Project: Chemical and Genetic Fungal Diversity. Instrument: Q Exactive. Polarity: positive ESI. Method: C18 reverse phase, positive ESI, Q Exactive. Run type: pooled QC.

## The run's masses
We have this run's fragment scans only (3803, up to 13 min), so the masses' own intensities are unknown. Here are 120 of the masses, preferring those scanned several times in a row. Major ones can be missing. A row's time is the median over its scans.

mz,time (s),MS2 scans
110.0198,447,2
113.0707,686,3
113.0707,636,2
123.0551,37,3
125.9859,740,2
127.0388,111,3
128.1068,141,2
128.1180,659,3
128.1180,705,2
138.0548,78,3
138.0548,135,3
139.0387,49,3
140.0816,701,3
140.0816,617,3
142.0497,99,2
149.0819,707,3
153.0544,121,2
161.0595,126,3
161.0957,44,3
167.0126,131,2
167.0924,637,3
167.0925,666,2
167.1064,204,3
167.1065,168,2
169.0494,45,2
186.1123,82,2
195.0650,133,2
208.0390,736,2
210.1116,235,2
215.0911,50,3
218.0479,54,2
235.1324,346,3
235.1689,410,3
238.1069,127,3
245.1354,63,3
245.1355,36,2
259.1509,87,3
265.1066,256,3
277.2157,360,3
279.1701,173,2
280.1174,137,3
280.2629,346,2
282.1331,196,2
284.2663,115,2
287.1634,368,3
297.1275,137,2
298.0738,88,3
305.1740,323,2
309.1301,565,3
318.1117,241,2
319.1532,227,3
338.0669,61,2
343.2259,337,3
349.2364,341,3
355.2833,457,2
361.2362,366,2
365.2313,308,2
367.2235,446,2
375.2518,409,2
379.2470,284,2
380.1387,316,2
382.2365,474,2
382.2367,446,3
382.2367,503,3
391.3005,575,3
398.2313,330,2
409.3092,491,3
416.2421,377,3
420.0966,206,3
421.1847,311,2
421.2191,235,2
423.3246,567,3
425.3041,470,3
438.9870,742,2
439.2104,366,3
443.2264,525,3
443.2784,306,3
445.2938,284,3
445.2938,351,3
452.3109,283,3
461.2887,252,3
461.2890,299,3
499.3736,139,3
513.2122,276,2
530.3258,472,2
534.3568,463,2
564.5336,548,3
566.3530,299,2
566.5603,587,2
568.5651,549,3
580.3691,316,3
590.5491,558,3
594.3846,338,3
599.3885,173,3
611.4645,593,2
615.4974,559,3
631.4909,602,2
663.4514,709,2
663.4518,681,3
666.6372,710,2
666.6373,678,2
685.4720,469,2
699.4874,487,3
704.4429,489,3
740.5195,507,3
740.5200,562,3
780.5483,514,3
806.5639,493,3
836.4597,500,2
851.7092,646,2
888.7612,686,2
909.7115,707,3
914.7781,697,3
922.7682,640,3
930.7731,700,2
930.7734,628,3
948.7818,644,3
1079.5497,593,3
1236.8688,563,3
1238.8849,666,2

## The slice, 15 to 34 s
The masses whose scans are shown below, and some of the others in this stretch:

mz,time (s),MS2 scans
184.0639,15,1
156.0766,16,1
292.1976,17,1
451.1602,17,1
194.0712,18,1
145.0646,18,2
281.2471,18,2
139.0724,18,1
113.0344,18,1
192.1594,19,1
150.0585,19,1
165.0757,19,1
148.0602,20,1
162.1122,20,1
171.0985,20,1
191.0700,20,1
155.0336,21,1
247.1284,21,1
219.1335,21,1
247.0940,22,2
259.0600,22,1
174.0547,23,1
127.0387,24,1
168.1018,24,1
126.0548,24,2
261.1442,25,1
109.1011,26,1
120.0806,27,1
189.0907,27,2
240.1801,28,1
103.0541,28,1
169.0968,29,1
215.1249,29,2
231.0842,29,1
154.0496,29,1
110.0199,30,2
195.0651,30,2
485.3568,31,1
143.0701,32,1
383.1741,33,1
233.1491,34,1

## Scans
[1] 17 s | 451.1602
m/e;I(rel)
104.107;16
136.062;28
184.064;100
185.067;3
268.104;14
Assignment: Small ions: 136.062 C5H6N5+, 104.107 C5H14NO+. No confident formula. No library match.

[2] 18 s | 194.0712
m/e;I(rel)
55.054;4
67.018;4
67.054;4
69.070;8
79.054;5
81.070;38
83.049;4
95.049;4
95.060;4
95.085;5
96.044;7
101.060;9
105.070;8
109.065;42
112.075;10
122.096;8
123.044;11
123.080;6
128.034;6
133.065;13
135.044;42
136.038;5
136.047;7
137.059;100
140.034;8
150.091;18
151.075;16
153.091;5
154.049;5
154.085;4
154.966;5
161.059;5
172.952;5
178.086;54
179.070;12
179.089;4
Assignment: Small ions: 105.070 C8H9+, 81.070 C6H9+. No confident formula. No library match.

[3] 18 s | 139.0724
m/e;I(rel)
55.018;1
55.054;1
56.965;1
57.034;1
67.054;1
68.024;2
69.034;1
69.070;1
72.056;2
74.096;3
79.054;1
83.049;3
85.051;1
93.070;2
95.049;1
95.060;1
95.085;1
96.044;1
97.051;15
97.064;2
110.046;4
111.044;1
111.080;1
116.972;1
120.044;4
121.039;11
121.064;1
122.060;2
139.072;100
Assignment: Ion formula probably C4H7N6+. May be an in-source fragment.

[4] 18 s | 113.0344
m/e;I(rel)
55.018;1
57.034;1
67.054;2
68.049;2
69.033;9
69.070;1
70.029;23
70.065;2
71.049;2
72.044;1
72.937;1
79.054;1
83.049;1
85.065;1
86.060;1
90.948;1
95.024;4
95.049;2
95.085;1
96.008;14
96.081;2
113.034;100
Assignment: Likely Uracil, O=c1cc[nH]c(=O)[nH]1 (C4H4N2O2, [M+H]+). Likely class: Diazines.
Fragment ions: 70.029 C3H4NO+ loss of HNCO | 95.024 C4H3N2O+ loss of H2O | 96.008 C4H2NO2+ loss of NH3 | 113.034 precursor
Possible structures for C4H4N2O2 [M+H]+ (probability): Uracil, O=c1cc[nH]c(=O)[nH]1: 78% | something else: 22%

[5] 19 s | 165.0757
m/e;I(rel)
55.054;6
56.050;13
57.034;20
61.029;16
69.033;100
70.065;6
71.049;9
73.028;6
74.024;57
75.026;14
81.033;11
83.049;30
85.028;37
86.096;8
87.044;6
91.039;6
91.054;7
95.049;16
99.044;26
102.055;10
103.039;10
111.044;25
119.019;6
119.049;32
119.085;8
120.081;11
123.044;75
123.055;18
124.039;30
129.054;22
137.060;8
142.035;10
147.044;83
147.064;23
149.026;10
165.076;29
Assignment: Neutral losses: H2O to 147.064, 2 H2O to 129.054, 3 H2O to 111.044. Small ions: 123.055 C6H7N2O+, 103.039 C4H7O3+, 102.055 C4H8NO2+, 99.044 C5H7O2+, 91.039 C3H7O3+, 87.044 C4H7O2+, 86.096 C5H12N+, 73.028 C3H5O2+, 71.049 C4H7O+, 70.065 C4H8N+, 61.029 C2H5O2+, 57.034 C3H5O+, 56.050 C3H6N+, 55.054 C4H7+. No confident formula. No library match.

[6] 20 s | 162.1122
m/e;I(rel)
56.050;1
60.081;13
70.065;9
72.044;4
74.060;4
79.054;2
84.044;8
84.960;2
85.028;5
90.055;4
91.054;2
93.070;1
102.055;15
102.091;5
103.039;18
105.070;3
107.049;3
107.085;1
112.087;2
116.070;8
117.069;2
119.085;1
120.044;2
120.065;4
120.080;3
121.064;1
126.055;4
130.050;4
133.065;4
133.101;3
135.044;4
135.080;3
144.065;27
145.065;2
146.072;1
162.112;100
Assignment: Composition C7H16NO3+; not identified further.
Fragment ions: 56.050 C3H6N+ loss of C4H10O3 | 60.081 C3H10N+ loss of C4H6O3 | 70.065 C4H8N+ loss of C3H8O3 | 72.044 C3H6NO+ loss of C4H10O2 | 74.060 C3H8NO+ loss of C4H8O2 | 79.054 C6H7+ | 84.044 C4H6NO+ | 85.028 C4H5O2+ | 90.055 C3H8NO2+ loss of C4H8O | 91.054 C7H7+ | 102.055 C4H8NO2+ loss of C3H8O | 102.091 C5H12NO+ loss of C2H4O2 | 103.039 C4H7O3+ loss of C3H9N | 116.070 C5H10NO2+ loss of C2H6O | 120.065 C4H10NO3+ loss of C3H6 | 162.112 precursor

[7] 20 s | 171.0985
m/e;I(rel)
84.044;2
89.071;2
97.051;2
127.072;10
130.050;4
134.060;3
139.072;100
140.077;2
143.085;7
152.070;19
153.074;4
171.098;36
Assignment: Likely 2-N-(methoxymethyl)-1,3,5-triazine-2,4,6-triamine, COCNc1nc(N)nc(N)n1 (C5H10N6O, [M+H]+). Likely class: Triazines.
Possible structures for C5H10N6O [M+H]+ (probability): 2-N-(methoxymethyl)-1,3,5-triazine-2,4,6-triamine, COCNc1nc(N)nc(N)n1: 73% | something else: 27%

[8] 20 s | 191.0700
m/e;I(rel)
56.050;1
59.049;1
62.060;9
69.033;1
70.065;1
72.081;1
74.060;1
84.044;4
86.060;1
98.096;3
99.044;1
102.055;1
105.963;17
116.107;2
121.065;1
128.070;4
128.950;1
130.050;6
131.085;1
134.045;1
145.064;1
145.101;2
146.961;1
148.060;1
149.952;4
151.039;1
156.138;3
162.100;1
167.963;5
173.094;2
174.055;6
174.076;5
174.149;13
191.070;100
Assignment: Ion formula probably C11H11O3+. This scan alone may not settle the call.

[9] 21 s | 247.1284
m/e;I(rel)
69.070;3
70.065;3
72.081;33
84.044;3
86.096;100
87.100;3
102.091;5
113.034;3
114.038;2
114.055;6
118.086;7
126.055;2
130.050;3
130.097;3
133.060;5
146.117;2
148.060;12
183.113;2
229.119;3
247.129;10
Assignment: [M+H]+ of C10H18N2O5; a weak lead is Val-Glu, CC(C)C(N)C(=O)NC(CCC(=O)O)C(=O)O or something close to it. Likely class: Carboxylic acids and derivatives.
Fragment ions: 72.081 C4H10N+ loss of C6H9NO5 | 86.096 C5H12N+ loss of C5H7NO5 | 102.091 C5H12NO+ loss of C5H7NO4 | 114.055 C5H8NO2+ loss of C5H11NO3 | 118.086 C5H12NO2+ loss of C5H7NO3 | 133.060 C4H9N2O3+ loss of C6H10O2 | 148.060 C5H10NO4+ loss of C5H9NO | 247.129 precursor

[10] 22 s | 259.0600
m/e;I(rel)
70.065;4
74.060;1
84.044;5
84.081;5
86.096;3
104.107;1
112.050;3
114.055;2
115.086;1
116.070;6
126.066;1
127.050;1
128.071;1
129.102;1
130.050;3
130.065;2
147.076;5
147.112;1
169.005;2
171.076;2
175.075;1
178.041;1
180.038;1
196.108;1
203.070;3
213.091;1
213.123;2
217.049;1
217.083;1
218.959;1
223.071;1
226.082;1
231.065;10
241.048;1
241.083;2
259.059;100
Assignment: Neutral losses: CO to 231.065. Small ions: 171.076 C7H11N2O3+, 147.076 C5H11N2O3+, 130.050 C5H8NO3+, 128.071 C6H10NO2+, 127.050 C5H7N2O2+, 126.066 C5H8N3O+, 116.070 C5H10NO2+, 115.086 C5H11N2O+, 114.055 C5H8NO2+, 112.050 C4H6N3O+, 104.107 C5H14NO+, 84.081 C5H10N+, 84.044 C4H6NO+, 74.060 C3H8NO+, 70.065 C4H8N+. Candidate ion formulas, none certain: C7H11N6O3S+ 0.12. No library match.

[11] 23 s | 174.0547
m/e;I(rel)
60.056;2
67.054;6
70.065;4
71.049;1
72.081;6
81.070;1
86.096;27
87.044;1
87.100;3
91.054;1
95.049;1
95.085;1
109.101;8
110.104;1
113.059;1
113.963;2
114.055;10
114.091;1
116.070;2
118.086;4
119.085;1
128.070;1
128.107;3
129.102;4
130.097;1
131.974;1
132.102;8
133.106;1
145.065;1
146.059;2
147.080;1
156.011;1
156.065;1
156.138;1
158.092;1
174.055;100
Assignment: Ion formula probably C10H8NO2+. This scan alone may not settle the call.

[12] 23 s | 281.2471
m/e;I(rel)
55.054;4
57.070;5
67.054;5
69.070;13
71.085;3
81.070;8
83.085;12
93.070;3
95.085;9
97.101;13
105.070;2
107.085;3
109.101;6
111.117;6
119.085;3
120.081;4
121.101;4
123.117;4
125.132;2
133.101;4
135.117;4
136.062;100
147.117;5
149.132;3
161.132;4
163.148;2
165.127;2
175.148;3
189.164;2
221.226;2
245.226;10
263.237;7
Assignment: Composition C18H33O2+; not identified further. Much of the strong signal is not assigned to this ion.

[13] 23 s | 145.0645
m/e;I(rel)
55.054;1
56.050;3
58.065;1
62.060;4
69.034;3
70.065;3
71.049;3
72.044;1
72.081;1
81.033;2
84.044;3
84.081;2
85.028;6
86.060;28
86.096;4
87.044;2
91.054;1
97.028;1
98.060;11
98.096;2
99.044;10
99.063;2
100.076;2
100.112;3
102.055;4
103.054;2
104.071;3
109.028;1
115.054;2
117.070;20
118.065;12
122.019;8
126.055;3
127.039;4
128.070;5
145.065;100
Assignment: Neutral losses: CO to 117.070. Small ions: 117.070 C9H9+, 115.054 C9H7+, 103.054 C8H7+, 98.096 C6H12N+, 84.081 C5H10N+, 70.065 C4H8N+. No confident formula. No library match.

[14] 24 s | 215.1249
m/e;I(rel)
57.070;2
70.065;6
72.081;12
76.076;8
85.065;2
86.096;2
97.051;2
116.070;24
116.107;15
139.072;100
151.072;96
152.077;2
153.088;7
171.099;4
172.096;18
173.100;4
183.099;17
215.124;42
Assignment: [M+H]+ of C7H14N6O2; best candidate, uncertain: 2-N,4-N-bis(methoxymethyl)-1,3,5-triazine-2,4,6-triamine, COCNc1nc(N)nc(NCOC)n1. Likely class: Triazines.
Fragment ions: 70.065 C4H8N+ loss of C3H7N5O2 | 72.081 C4H10N+ loss of C3H5N5O2 | 76.076 C3H10NO+ loss of C4H5N5O | 183.099 C6H11N6O+ loss of CH4O | 215.124 precursor
Possible structures for C7H14N6O2 [M+H]+ (probability): 2-N,4-N-bis(methoxymethyl)-1,3,5-triazine-2,4,6-triamine, COCNc1nc(N)nc(NCOC)n1: 67% | 2-N,2-N-bis(methoxymethyl)-1,3,5-triazine-2,4,6-triamine, COCN(COC)c1nc(N)nc(N)n1: 10% | something else: 23%

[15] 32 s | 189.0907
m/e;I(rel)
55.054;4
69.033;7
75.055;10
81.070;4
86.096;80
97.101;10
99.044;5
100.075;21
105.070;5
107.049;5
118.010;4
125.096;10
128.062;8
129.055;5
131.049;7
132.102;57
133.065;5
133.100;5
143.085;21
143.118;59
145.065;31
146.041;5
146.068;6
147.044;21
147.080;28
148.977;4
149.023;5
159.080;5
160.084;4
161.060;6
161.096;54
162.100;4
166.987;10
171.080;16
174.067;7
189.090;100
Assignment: Neutral losses: CO to 161.096, C2H2O to 147.080, C3H6 to 147.044, CH2O2 to 143.085. Small ions: 143.085 C11H11+, 133.100 C10H13+, 125.096 C8H13O+, 107.049 C7H7O+, 105.070 C8H9+, 86.096 C5H12N+, 81.070 C6H9+, 69.033 C4H5O+, 55.054 C4H7+. No confident formula. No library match.

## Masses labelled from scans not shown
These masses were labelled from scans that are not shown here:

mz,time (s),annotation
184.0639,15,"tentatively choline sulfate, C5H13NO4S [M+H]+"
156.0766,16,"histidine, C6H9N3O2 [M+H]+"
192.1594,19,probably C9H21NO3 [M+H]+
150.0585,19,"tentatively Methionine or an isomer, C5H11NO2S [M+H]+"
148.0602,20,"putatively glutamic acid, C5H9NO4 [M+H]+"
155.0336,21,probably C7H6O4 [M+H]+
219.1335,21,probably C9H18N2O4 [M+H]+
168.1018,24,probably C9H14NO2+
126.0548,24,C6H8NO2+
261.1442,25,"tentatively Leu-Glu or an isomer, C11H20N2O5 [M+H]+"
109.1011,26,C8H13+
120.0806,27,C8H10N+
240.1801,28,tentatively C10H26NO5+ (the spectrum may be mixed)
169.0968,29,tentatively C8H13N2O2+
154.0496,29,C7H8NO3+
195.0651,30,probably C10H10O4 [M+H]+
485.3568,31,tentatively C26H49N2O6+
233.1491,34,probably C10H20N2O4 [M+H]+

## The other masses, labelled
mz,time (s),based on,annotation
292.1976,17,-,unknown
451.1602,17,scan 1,unknown
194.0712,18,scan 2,unknown
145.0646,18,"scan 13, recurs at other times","unknown (perhaps background, or a peak's tail)"
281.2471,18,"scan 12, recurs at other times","probably C18H33O2+ (the spectrum may be mixed) (perhaps background, or a peak's tail)"
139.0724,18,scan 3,tentatively C4H7N6+
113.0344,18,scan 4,"likely Uracil, C4H4N2O2 [M+H]+"
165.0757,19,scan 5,unknown
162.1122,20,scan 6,C7H16NO3+
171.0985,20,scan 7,"likely 2-N-(methoxymethyl)-1,3,5-triazine-2,4,6-triamine, C5H10N6O [M+H]+"
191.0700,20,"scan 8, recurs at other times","tentatively C11H11O3+ (perhaps background, or a peak's tail)"
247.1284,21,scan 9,"tentatively Val-Glu or an isomer, C10H18N2O5 [M+H]+"
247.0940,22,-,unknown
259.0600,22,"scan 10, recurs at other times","unknown (perhaps background, or a peak's tail)"
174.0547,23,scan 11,tentatively C10H8NO2+
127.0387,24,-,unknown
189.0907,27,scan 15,unknown
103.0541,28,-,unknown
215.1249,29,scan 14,"tentatively 2-N,4-N-bis(methoxymethyl)-1,3,5-triazine-2,4,6-triamine, C7H14N6O2 [M+H]+, usually a lab contaminant"
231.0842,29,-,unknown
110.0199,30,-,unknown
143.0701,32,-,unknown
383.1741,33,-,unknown